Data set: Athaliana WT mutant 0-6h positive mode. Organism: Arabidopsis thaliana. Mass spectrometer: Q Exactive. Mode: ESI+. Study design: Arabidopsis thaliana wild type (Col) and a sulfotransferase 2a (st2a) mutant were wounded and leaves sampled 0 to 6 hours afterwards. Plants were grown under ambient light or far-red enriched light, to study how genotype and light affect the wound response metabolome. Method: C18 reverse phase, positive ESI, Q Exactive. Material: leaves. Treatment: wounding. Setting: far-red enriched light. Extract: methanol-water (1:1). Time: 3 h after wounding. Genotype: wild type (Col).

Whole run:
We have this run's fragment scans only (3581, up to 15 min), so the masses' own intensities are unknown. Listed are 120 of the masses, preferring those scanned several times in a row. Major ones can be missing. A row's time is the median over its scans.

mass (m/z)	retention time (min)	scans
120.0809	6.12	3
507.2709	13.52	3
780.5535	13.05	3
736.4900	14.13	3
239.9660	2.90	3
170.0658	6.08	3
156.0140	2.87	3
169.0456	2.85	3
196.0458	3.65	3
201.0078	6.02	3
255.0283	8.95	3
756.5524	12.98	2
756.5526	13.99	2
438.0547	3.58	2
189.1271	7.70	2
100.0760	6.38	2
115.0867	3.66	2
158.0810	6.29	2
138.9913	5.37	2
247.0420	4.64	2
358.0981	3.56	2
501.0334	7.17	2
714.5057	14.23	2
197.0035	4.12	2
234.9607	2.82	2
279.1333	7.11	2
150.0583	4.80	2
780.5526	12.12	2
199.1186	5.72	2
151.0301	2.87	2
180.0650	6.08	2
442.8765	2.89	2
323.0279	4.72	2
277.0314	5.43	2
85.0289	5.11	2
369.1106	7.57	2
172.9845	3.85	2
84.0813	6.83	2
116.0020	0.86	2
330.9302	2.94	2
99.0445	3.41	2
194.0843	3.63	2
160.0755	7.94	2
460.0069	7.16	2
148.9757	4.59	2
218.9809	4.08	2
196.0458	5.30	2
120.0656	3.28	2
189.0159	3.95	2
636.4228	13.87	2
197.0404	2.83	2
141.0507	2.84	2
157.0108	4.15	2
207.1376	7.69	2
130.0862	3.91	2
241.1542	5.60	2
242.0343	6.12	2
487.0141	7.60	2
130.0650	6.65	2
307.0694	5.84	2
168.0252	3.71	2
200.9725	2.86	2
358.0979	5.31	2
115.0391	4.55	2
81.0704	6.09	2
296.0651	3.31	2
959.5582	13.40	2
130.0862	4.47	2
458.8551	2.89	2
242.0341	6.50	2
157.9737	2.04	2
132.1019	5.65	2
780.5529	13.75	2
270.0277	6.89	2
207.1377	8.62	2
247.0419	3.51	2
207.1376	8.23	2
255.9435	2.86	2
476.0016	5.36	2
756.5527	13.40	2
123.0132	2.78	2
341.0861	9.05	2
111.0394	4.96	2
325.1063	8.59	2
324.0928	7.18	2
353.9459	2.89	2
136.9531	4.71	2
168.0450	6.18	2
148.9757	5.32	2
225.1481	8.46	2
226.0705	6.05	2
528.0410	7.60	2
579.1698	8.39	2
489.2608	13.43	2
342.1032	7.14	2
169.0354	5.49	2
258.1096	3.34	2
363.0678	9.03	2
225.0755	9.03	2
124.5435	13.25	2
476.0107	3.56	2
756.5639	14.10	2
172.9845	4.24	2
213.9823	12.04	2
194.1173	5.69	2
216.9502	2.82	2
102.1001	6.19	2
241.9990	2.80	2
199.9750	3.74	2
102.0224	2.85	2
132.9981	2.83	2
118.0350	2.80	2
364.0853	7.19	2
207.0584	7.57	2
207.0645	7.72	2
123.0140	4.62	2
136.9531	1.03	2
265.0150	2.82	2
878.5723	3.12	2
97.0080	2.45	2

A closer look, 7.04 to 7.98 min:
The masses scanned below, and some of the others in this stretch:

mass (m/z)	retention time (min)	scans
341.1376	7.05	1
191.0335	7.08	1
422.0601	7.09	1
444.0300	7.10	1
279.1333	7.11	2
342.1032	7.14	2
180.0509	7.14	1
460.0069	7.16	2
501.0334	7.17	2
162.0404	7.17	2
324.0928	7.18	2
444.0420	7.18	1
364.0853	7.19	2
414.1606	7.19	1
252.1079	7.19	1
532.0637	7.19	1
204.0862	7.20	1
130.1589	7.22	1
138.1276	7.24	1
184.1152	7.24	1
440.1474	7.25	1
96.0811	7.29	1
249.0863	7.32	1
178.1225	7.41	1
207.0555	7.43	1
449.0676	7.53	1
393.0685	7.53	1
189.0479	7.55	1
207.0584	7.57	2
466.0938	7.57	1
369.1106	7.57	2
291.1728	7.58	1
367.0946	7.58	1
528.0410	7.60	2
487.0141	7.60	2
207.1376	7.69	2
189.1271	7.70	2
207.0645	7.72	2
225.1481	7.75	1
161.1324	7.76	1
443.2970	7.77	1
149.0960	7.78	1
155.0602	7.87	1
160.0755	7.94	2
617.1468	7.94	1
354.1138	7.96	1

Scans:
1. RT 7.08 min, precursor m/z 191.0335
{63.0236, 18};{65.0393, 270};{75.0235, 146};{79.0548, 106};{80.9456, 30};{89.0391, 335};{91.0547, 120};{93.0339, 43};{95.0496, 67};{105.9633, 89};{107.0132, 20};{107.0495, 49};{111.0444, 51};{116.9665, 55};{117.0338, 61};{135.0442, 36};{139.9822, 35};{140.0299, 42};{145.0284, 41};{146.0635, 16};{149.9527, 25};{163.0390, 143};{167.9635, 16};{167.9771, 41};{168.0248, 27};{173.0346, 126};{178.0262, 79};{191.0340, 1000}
Ion C10H7O4+, likely [M+H]+ of C10H6O4; structure open. (p = 0.97).
Peak formulas, by exact mass:
- 63.0236 C5H3+
- 89.0391 C7H5+
- 91.0547 C7H7+ (C3O4 lost)
- 93.0339 C6H5O+ (C4H2O3 lost)
- 107.0495 C7H7O+ (C3O3 lost)
- 117.0338 C8H5O+ (C2H2O3 lost)
- 135.0442 C8H7O2+ (C2O2 lost)
- 145.0284 C9H5O2+ (CH2O2 lost)
- 163.0390 C9H7O3+ (CO lost)
- 178.0262 C9H6O4+•
- 191.0340 precursor

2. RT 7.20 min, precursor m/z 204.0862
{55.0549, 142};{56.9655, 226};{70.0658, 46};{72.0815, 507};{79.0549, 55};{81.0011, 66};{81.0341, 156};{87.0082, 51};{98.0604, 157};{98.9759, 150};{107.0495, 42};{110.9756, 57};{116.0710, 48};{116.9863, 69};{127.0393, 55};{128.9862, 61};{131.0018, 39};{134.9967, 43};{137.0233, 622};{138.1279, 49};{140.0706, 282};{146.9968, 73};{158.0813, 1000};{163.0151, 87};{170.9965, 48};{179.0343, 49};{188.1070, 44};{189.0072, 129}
Ion C8H14NO5+, likely [M+H]+ of C8H13NO5; structure open. (p = 0.92).
Peak formulas, by exact mass:
- 55.0549 C4H7+
- 70.0658 C4H8N+
- 72.0815 C4H10N+
- 79.0549 C6H7+
- 81.0341 C5H5O+
- 87.0082 C3H3O3+
- 98.0604 C5H8NO+
- 107.0495 C7H7O+
- 116.0710 C5H10NO2+ (C3H4O3 lost)
- 127.0393 C6H7O3+ (C2H7NO2 lost)
- 137.0233 C7H5O3+
- 140.0706 C7H10NO2+ (CH2O2 + H2O lost)
- 158.0813 C7H12NO3+ (CH2O2 lost)
Possible structures for C8H13NO5 [M+H]+ (probability):
- 2-[(2-carboxyacetyl)amino]-3-methylbutanoic acid, CC(C)C(NC(=O)CC(=O)O)C(=O)O, p=0.38
- none of these, p=0.62

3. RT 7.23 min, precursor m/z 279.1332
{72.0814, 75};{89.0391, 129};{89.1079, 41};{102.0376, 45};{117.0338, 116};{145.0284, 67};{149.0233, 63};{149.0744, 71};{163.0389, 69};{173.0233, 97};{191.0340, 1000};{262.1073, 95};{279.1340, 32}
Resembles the [M+H]+ spectrum of Caffeoyl putrescin (NCCCCNC(=O)C=Cc1ccc(O)c(O)c1, m/z 251.1390); the precursor differs by +CO. So [M+H]+ of C14H18N2O4. The link is tentative.
Peak formulas, by exact mass:
- 72.0814 C4H10N+
- 89.0391 C7H5+
- 89.1079 C4H13N2+
- 117.0338 C8H5O+
- 145.0284 C9H5O2+
- 163.0389 C9H7O3+
- 191.0340 C10H7O4+ (C4H12N2 lost)
- 262.1073 C14H16NO4+ (NH3 lost)
- 279.1340 precursor

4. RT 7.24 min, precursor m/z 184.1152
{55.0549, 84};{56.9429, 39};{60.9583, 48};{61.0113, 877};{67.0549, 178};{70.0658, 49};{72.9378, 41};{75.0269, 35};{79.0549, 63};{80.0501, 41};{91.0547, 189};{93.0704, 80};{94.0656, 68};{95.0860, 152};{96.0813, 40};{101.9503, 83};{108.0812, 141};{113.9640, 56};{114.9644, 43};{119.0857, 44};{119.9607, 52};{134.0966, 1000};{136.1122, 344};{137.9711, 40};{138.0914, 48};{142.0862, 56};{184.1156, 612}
Ion formula C10H18NS+; adduct and structure open. (p = 0.94).
Peak formulas, by exact mass:
- 55.0549 C4H7+
- 61.0113 C2H5S+
- 67.0549 C5H7+
- 70.0658 C4H8N+
- 79.0549 C6H7+
- 80.0501 C5H6N+
- 91.0547 C7H7+
- 93.0704 C7H9+ (C3H9NS lost)
- 94.0656 C6H8N+ (C4H10S lost)
- 95.0860 C7H11+ (C3H7NS lost)
- 96.0813 C6H10N+ (C4H8S lost)
- 108.0812 C7H10N+ (C3H8S lost)
- 119.0857 C9H11+
- 134.0966 C9H12N+
- 136.1122 C9H14N+ (CH4S lost)
- 184.1156 precursor

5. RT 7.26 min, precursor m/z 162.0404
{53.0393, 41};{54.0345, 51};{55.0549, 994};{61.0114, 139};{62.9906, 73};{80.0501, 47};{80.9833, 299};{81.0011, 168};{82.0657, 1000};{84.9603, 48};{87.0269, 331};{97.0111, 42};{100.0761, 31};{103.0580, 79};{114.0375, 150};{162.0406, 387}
Ion C6H12NS2+, likely [M+H]+ of C6H11NS2; structure open. (p = 0.96). Likely class: Organic disulfides.
Peak formulas, by exact mass:
- 53.0393 C4H5+
- 54.0345 C3H4N+
- 55.0549 C4H7+
- 61.0114 C2H5S+
- 80.0501 C5H6N+
- 80.9833 CH5S2+ (C5H7N lost)
- 82.0657 C5H8N+ (CH4S2 lost)
- 87.0269 C4H7S+ (C2H5NS lost)
- 97.0111 C5H5S+
- 103.0580 C5H11S+ (CHNS lost)
- 114.0375 C5H8NS+ (CH4S lost)
- 162.0406 precursor
Possible structures for C6H11NS2 [M+H]+ (probability):
- 5-(methyldisulfanyl)pentanenitrile, CSSCCCCC#N, p=0.33
- 4-(Methylthio)butyl thiocyanate, CSCCCCSC#N, p=0.03
- none of these, p=0.64

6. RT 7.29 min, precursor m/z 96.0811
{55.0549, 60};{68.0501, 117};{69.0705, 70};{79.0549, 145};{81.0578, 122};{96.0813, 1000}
Ion formula C6H10N+; adduct and structure open. (p = 0.92).
Peak formulas, by exact mass:
- 55.0549 C4H7+ (C2H3N lost)
- 68.0501 C4H6N+ (C2H4 lost)
- 69.0705 C5H9+ (HCN lost)
- 79.0549 C6H7+ (NH3 lost)
- 96.0813 precursor

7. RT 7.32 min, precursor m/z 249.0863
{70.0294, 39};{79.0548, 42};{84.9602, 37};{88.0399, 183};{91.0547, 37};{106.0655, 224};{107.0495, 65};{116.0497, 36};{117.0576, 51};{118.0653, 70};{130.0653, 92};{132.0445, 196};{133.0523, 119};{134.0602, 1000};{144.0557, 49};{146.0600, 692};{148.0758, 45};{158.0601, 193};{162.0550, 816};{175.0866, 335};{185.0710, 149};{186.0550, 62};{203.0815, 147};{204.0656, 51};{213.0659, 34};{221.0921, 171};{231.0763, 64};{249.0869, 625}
Ion C12H13N2O4+, likely [M+H]+ of C12H12N2O4; structure open. (p = 0.83).
Peak formulas, by exact mass:
- 79.0548 C6H7+
- 88.0399 C3H6NO2+
- 106.0655 C7H8N+
- 107.0495 C7H7O+
- 118.0653 C8H8N+
- 130.0653 C9H8N+
- 132.0445 C8H6NO+
- 133.0523 C8H7NO+•
- 134.0602 C8H8NO+
- 146.0600 C9H8NO+
- 148.0758 C9H10NO+
- 158.0601 C10H8NO+ (C2H5NO3 lost)
- 162.0550 C9H8NO2+ (C3H5NO2 lost)
- 175.0866 C10H11N2O+ (C2H2O3 lost)
- 185.0710 C11H9N2O+ (CH2O2 + H2O lost)
- 186.0550 C11H8NO2+ (CH5NO2 lost)
- 203.0815 C11H11N2O2+ (CH2O2 lost)
- 204.0656 C11H10NO3+ (CH3NO lost)
- 221.0921 C11H13N2O3+ (CO lost)
- 231.0763 C12H11N2O3+ (H2O lost)
- 249.0869 precursor

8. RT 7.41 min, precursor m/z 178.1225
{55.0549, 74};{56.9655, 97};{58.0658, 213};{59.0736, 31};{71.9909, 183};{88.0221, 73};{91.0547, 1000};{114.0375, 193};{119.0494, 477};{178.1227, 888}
Ion formula C11H16NO+; adduct and structure open. (p = 1.00).
Peak formulas, by exact mass:
- 55.0549 C4H7+
- 58.0658 C3H8N+
- 91.0547 C7H7+ (C4H9NO lost)
- 119.0494 C8H7O+ (C3H9N lost)
- 178.1227 precursor
Possible structures for C11H16NO [M]+ (probability):
- trimethyl-(2-oxo-1-phenylethyl)azanium, C[N+](C)(C)C(C=O)c1ccccc1, p=0.09
- (4-formylphenyl)methyl-trimethylazanium, C[N+](C)(C)Cc1ccc(C=O)cc1, p=0.09
- trimethyl(phenacyl)azanium, C[N+](C)(C)CC(=O)c1ccccc1, p=0.07
- none of these, p=0.75

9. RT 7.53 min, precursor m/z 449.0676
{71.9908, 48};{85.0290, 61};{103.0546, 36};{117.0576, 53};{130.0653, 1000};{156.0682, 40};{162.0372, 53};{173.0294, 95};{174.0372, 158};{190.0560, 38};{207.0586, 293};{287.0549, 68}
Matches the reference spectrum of Indolylmethyl glucosinolate. Formula C16H20N2O9S2, ion [M+H]+, structure S(=O)(=O)(O)ON=C(Cc1c[nH]c2ccccc12)SC1OC(CO)C(O)C(O)C1O.
Peak formulas, by exact mass:
- 71.9908 C2H2NS+
- 85.0290 C4H5O2+
- 130.0653 C9H8N+ indolylmethyl (quinolinium)
- 162.0372 C9H8NS+
- 174.0372 C10H8NS+
- 207.0586 C10H11N2OS+

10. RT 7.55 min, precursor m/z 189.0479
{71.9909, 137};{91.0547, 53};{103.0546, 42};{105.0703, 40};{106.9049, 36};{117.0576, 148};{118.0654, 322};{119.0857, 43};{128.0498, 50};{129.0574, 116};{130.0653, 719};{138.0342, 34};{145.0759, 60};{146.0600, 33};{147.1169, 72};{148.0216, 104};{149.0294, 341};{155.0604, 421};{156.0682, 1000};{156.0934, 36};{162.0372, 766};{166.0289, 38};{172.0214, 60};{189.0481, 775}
Ion C10H9N2S+, likely [M+H]+ of C10H8N2S; structure open. (p = 0.91).
Peak formulas, by exact mass:
- 71.9909 C2H2NS+
- 91.0547 C7H7+ (C3H2N2S lost)
- 103.0546 C8H7+ (C2H2N2S lost)
- 117.0576 C8H7N+•
- 118.0654 C8H8N+ (C2HNS lost)
- 128.0498 C9H6N+ (CH3NS lost)
- 129.0574 C9H7N+•
- 130.0653 C9H8N+ (CHNS lost)
- 145.0759 C9H9N2+ (CS lost)
- 148.0216 C8H6NS+ (C2H3N lost)
- 149.0294 C8H7NS+•
- 155.0604 C10H7N2+ (H2S lost)
- 156.0682 C10H8N2+•
- 162.0372 C9H8NS+ (HCN lost)
- 172.0214 C10H6NS+ (NH3 lost)
- 189.0481 precursor

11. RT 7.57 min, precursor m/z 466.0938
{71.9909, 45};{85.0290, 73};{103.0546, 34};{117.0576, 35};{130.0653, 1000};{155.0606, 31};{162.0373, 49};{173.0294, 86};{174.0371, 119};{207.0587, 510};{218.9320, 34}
Comes out with scan 9, and together they fit one molecule, C16H20N2O9S2, as [M+H]+ there and [M+NH4]+ here. C16H20N2O9S2, seen as [M+NH4]+. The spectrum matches Indolylmethyl glucosinolate, O=S(=O)(O)ON=C(Cc1c[nH]c2ccccc12)SC1OC(CO)C(O)C(O)C1O (MSI level 2). Stereochemistry is not determined. Compound class: Organic oxygen compounds > Organooxygen compounds.
Peak formulas, by exact mass:
- 71.9909 C2H2NS+
- 85.0290 C4H5O2+
- 130.0653 C9H8N+ indolylmethyl (quinolinium)
- 155.0606 C10H7N2+
- 162.0373 C9H8NS+
- 207.0587 C10H11N2OS+

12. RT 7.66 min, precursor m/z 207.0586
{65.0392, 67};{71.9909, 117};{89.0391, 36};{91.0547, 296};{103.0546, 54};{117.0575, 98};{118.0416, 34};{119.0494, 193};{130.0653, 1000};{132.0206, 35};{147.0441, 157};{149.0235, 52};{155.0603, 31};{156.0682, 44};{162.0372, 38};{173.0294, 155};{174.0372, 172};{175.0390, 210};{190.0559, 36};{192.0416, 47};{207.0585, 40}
Ion C10H11N2OS+, likely [M+H]+ of C10H10N2OS; structure open. (p = 0.93).
Peak formulas, by exact mass:
- 65.0392 C5H5+
- 71.9909 C2H2NS+
- 91.0547 C7H7+
- 103.0546 C8H7+
- 119.0494 C8H7O+ (C2H4N2S lost)
- 130.0653 C9H8N+ (CH3NOS lost)
- 173.0294 C10H7NS+•
- 207.0585 precursor
Possible structures for C10H10N2OS [M+H]+ (probability):
- N-hydroxy-2-(1H-indol-3-yl)ethanethioamide, ON=C(S)Cc1c[nH]c2ccccc12, p=0.44
- none of these, p=0.56

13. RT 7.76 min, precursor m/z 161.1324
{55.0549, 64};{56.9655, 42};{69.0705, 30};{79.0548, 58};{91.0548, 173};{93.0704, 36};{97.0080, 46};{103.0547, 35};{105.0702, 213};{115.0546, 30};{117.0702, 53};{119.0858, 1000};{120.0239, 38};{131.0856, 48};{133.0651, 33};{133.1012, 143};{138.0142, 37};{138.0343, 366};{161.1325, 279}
Ion formula C12H17+; adduct and structure open. (p = 1.00).
Peak formulas, by exact mass:
- 55.0549 C4H7+
- 79.0548 C6H7+ (C6H10 lost)
- 91.0548 C7H7+ (C5H10 lost)
- 105.0702 C8H9+ (C4H8 lost)
- 117.0702 C9H9+ (C3H8 lost)
- 119.0858 C9H11+ (C3H6 lost)
- 131.0856 C10H11+ (C2H6 lost)
- 133.1012 C10H13+ (C2H4 lost)
- 161.1325 precursor

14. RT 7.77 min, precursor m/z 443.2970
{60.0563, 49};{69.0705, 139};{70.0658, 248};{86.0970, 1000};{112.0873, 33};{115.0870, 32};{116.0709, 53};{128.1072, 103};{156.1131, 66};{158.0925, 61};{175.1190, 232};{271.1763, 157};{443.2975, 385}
Ion C20H39N6O5+, likely [M+H]+ of C20H38N6O5; structure open. (p = 0.99).
Peak formulas, by exact mass:
- 69.0705 C5H9+
- 70.0658 C4H8N+
- 86.0970 C5H12N+
- 116.0709 C5H10NO2+
- 128.1072 C7H14NO+
- 156.1131 C7H14N3O+
- 158.0925 C6H12N3O2+
- 175.1190 C6H15N4O2+
- 271.1763 C12H23N4O3+
- 443.2975 precursor

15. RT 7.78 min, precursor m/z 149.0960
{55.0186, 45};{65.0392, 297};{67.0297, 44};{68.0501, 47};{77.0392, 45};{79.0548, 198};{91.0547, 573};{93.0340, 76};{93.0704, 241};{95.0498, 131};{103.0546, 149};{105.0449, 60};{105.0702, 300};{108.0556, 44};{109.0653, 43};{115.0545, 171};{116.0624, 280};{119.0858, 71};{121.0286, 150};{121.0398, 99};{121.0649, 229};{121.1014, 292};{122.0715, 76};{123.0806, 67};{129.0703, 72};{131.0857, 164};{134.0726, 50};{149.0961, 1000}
Ion formula C10H13O+; adduct and structure open. (p = 1.00).
Peak formulas, by exact mass:
- 55.0186 C3H3O+ (C7H10 lost)
- 65.0392 C5H5+ (C5H8O lost)
- 77.0392 C6H5+ (C4H8O lost)
- 79.0548 C6H7+ (C4H6O lost)
- 91.0547 C7H7+ (C3H6O lost)
- 93.0340 C6H5O+ (C4H8 lost)
- 93.0704 C7H9+ (C3H4O lost)
- 95.0498 C6H7O+ (C4H6 lost)
- 103.0546 C8H7+ (C2H6O lost)
- 105.0702 C8H9+ (C2H4O lost)
- 109.0653 C7H9O+ (C3H4 lost)
- 115.0545 C9H7+
- 116.0624 C9H8+•
- 119.0858 C9H11+ (CH2O lost)
- 121.0649 C8H9O+ (C2H4 lost)
- 121.1014 C9H13+ (CO lost)
- 123.0806 C8H11O+ (C2H2 lost)
- 131.0857 C10H11+ (H2O lost)
- 149.0961 precursor

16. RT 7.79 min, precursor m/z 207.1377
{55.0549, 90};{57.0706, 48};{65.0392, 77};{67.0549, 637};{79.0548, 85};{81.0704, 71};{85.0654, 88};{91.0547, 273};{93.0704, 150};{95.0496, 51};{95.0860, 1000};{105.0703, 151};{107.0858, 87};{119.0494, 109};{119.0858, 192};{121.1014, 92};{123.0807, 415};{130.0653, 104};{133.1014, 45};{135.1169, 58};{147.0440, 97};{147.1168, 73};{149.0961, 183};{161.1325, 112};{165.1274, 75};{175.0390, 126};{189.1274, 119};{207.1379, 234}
Ion formula C13H19O2+; adduct and structure open. (p = 1.00).
Peak formulas, by exact mass:
- 55.0549 C4H7+
- 57.0706 C4H9+
- 65.0392 C5H5+
- 67.0549 C5H7+
- 79.0548 C6H7+
- 81.0704 C6H9+
- 85.0654 C5H9O+
- 91.0547 C7H7+
- 93.0704 C7H9+
- 95.0496 C6H7O+
- 95.0860 C7H11+
- 105.0703 C8H9+
- 107.0858 C8H11+
- 119.0494 C8H7O+ (C5H12O lost)
- 119.0858 C9H11+ (C4H8O2 lost)
- 121.1014 C9H13+ (C4H6O2 lost)
- 123.0807 C8H11O+ (C5H8O lost)
- 133.1014 C10H13+ (C3H6O2 lost)
- 135.1169 C10H15+ (C3H4O2 lost)
- 147.1168 C11H15+ (C2H4O2 lost)
- 149.0961 C10H13O+ (C3H6O lost)
- 161.1325 C12H17+ (CH2O2 lost)
- 165.1274 C11H17O+ (C2H2O lost)
- 189.1274 C13H17O+ (H2O lost)
- 207.1379 precursor

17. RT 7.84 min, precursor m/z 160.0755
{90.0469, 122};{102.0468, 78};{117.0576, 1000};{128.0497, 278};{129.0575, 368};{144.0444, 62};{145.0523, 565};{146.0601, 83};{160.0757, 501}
Ion formula C10H10NO+; adduct and structure open. (p = 1.00).
Peak formulas, by exact mass:
- 90.0469 C7H6+•
- 117.0576 C8H7N+•
- 128.0497 C9H6N+ (CH4O lost)
- 129.0575 C9H7N+•
- 144.0444 C9H6NO+ (CH4 lost)
- 145.0523 C9H7NO+•
- 146.0601 C9H8NO+ (CH2 lost)
- 160.0757 precursor

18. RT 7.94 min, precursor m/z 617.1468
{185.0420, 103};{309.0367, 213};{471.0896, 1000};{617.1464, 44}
Kaempferol-3-O-glucoside-7-O-rhamnoside, CC1OC(Oc2cc(O)c3c(=O)c(OC4OC(CO)C(O)C(O)C4O)c(-c4ccc(O)cc4)oc3c2)C(O)C(O)C1O or a close isomer (C27H30O15, [M+Na]+). (p = 0.95). Likely class: Flavonoids.
Peak formulas, by exact mass:
- 185.0420 C6H10NaO5+
- 471.0896 C21H20NaO11+
- 617.1464 precursor
Possible structures for C27H30O15 [M+Na]+ (probability):
- Kaempferol-3-O-glucoside-7-O-rhamnoside, CC1OC(Oc2cc(O)c3c(=O)c(OC4OC(CO)C(O)C(O)C4O)c(-c4ccc(O)cc4)oc3c2)C(O)C(O)C1O, p=0.31
- kaempferol 3-O-rhamnoside-7-O-glucoside, CC1OC(Oc2c(-c3ccc(O)cc3)oc3cc(OC4OC(CO)C(O)C(O)C4O)cc(O)c3c2=O)C(O)C(O)C1O, p=0.11
- CC1OC(Oc2cc(O)cc3oc(-c4ccc(O)cc4)c(OC4OC(CO)C(O)C(O)C4O)c(=O)c23)C(O)C(O)C1O, p=0.03
- none of these, p=0.55

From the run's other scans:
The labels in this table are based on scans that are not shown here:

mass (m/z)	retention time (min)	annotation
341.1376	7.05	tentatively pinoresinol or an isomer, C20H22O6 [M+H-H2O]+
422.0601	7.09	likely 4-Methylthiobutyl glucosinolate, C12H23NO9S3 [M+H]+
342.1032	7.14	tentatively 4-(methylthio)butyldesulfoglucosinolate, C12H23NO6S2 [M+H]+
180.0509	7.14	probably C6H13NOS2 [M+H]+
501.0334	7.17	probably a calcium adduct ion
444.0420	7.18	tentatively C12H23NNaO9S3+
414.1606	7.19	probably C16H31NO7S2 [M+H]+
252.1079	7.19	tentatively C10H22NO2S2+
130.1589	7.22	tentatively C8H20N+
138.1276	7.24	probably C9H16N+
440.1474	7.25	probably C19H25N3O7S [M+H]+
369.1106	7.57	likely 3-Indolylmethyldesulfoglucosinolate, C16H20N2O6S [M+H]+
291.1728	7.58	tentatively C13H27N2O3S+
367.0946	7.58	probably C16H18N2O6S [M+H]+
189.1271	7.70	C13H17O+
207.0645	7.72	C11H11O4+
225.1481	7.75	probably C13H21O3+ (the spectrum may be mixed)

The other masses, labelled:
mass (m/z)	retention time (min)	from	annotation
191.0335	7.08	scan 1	probably C10H6O4 [M+H]+
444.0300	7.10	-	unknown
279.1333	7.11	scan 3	probably C14H18N2O4 [M+H]+
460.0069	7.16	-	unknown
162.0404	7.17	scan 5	probably C6H11NS2 [M+H]+
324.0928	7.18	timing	probably [M+H-H2O]+ of the molecule that gives 342.1032 (tentatively 4-(methylthio)butyldesulfoglucosinolate)
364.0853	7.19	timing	probably [M+Na]+ of the molecule that gives 342.1032 (tentatively 4-(methylthio)butyldesulfoglucosinolate)
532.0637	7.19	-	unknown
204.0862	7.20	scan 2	probably C8H13NO5 [M+H]+
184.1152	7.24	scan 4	C10H18NS+
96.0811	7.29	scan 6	C6H10N+
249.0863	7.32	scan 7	probably C12H12N2O4 [M+H]+
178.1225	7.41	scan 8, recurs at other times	C11H16NO+ (perhaps background, or a peak's tail)
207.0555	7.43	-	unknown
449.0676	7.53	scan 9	putatively Indolylmethyl glucosinolate, C16H20N2O9S2 [M+H]+
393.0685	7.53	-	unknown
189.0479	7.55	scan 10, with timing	probably [M+H-H2O]+ of the molecule that gives 207.0584 (C10H10N2OS)
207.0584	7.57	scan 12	probably C10H10N2OS [M+H]+
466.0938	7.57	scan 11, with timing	probably [M+NH4]+ of the molecule that gives 449.0676 (putatively Indolylmethyl glucosinolate)
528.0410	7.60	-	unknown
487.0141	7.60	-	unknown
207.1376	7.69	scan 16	C13H19O2+
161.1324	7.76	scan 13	C12H17+
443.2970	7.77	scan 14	probably C20H38N6O5 [M+H]+
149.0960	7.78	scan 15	C10H13O+
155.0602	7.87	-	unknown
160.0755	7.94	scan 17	C10H10NO+
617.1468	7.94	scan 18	Kaempferol-3-O-glucoside-7-O-rhamnoside or an isomer, C27H30O15 [M+Na]+
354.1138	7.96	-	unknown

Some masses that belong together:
- At 7.14 min, 3 masses probably come from one molecule, tentatively 4-(methylthio)butyldesulfoglucosinolate (C12H23NO6S2): 342.1032 [M+H]+, 364.0853 [M+Na]+ and 324.0928 [M+H-H2O]+.
- At 7.53 min, 2 masses probably come from one molecule, putatively Indolylmethyl glucosinolate (C16H20N2O9S2): 449.0676 [M+H]+ and 466.0938 [M+NH4]+.
- At 7.57 min, 2 masses probably come from one molecule, C10H10N2OS: 207.0584 [M+H]+ and 189.0479 [M+H-H2O]+.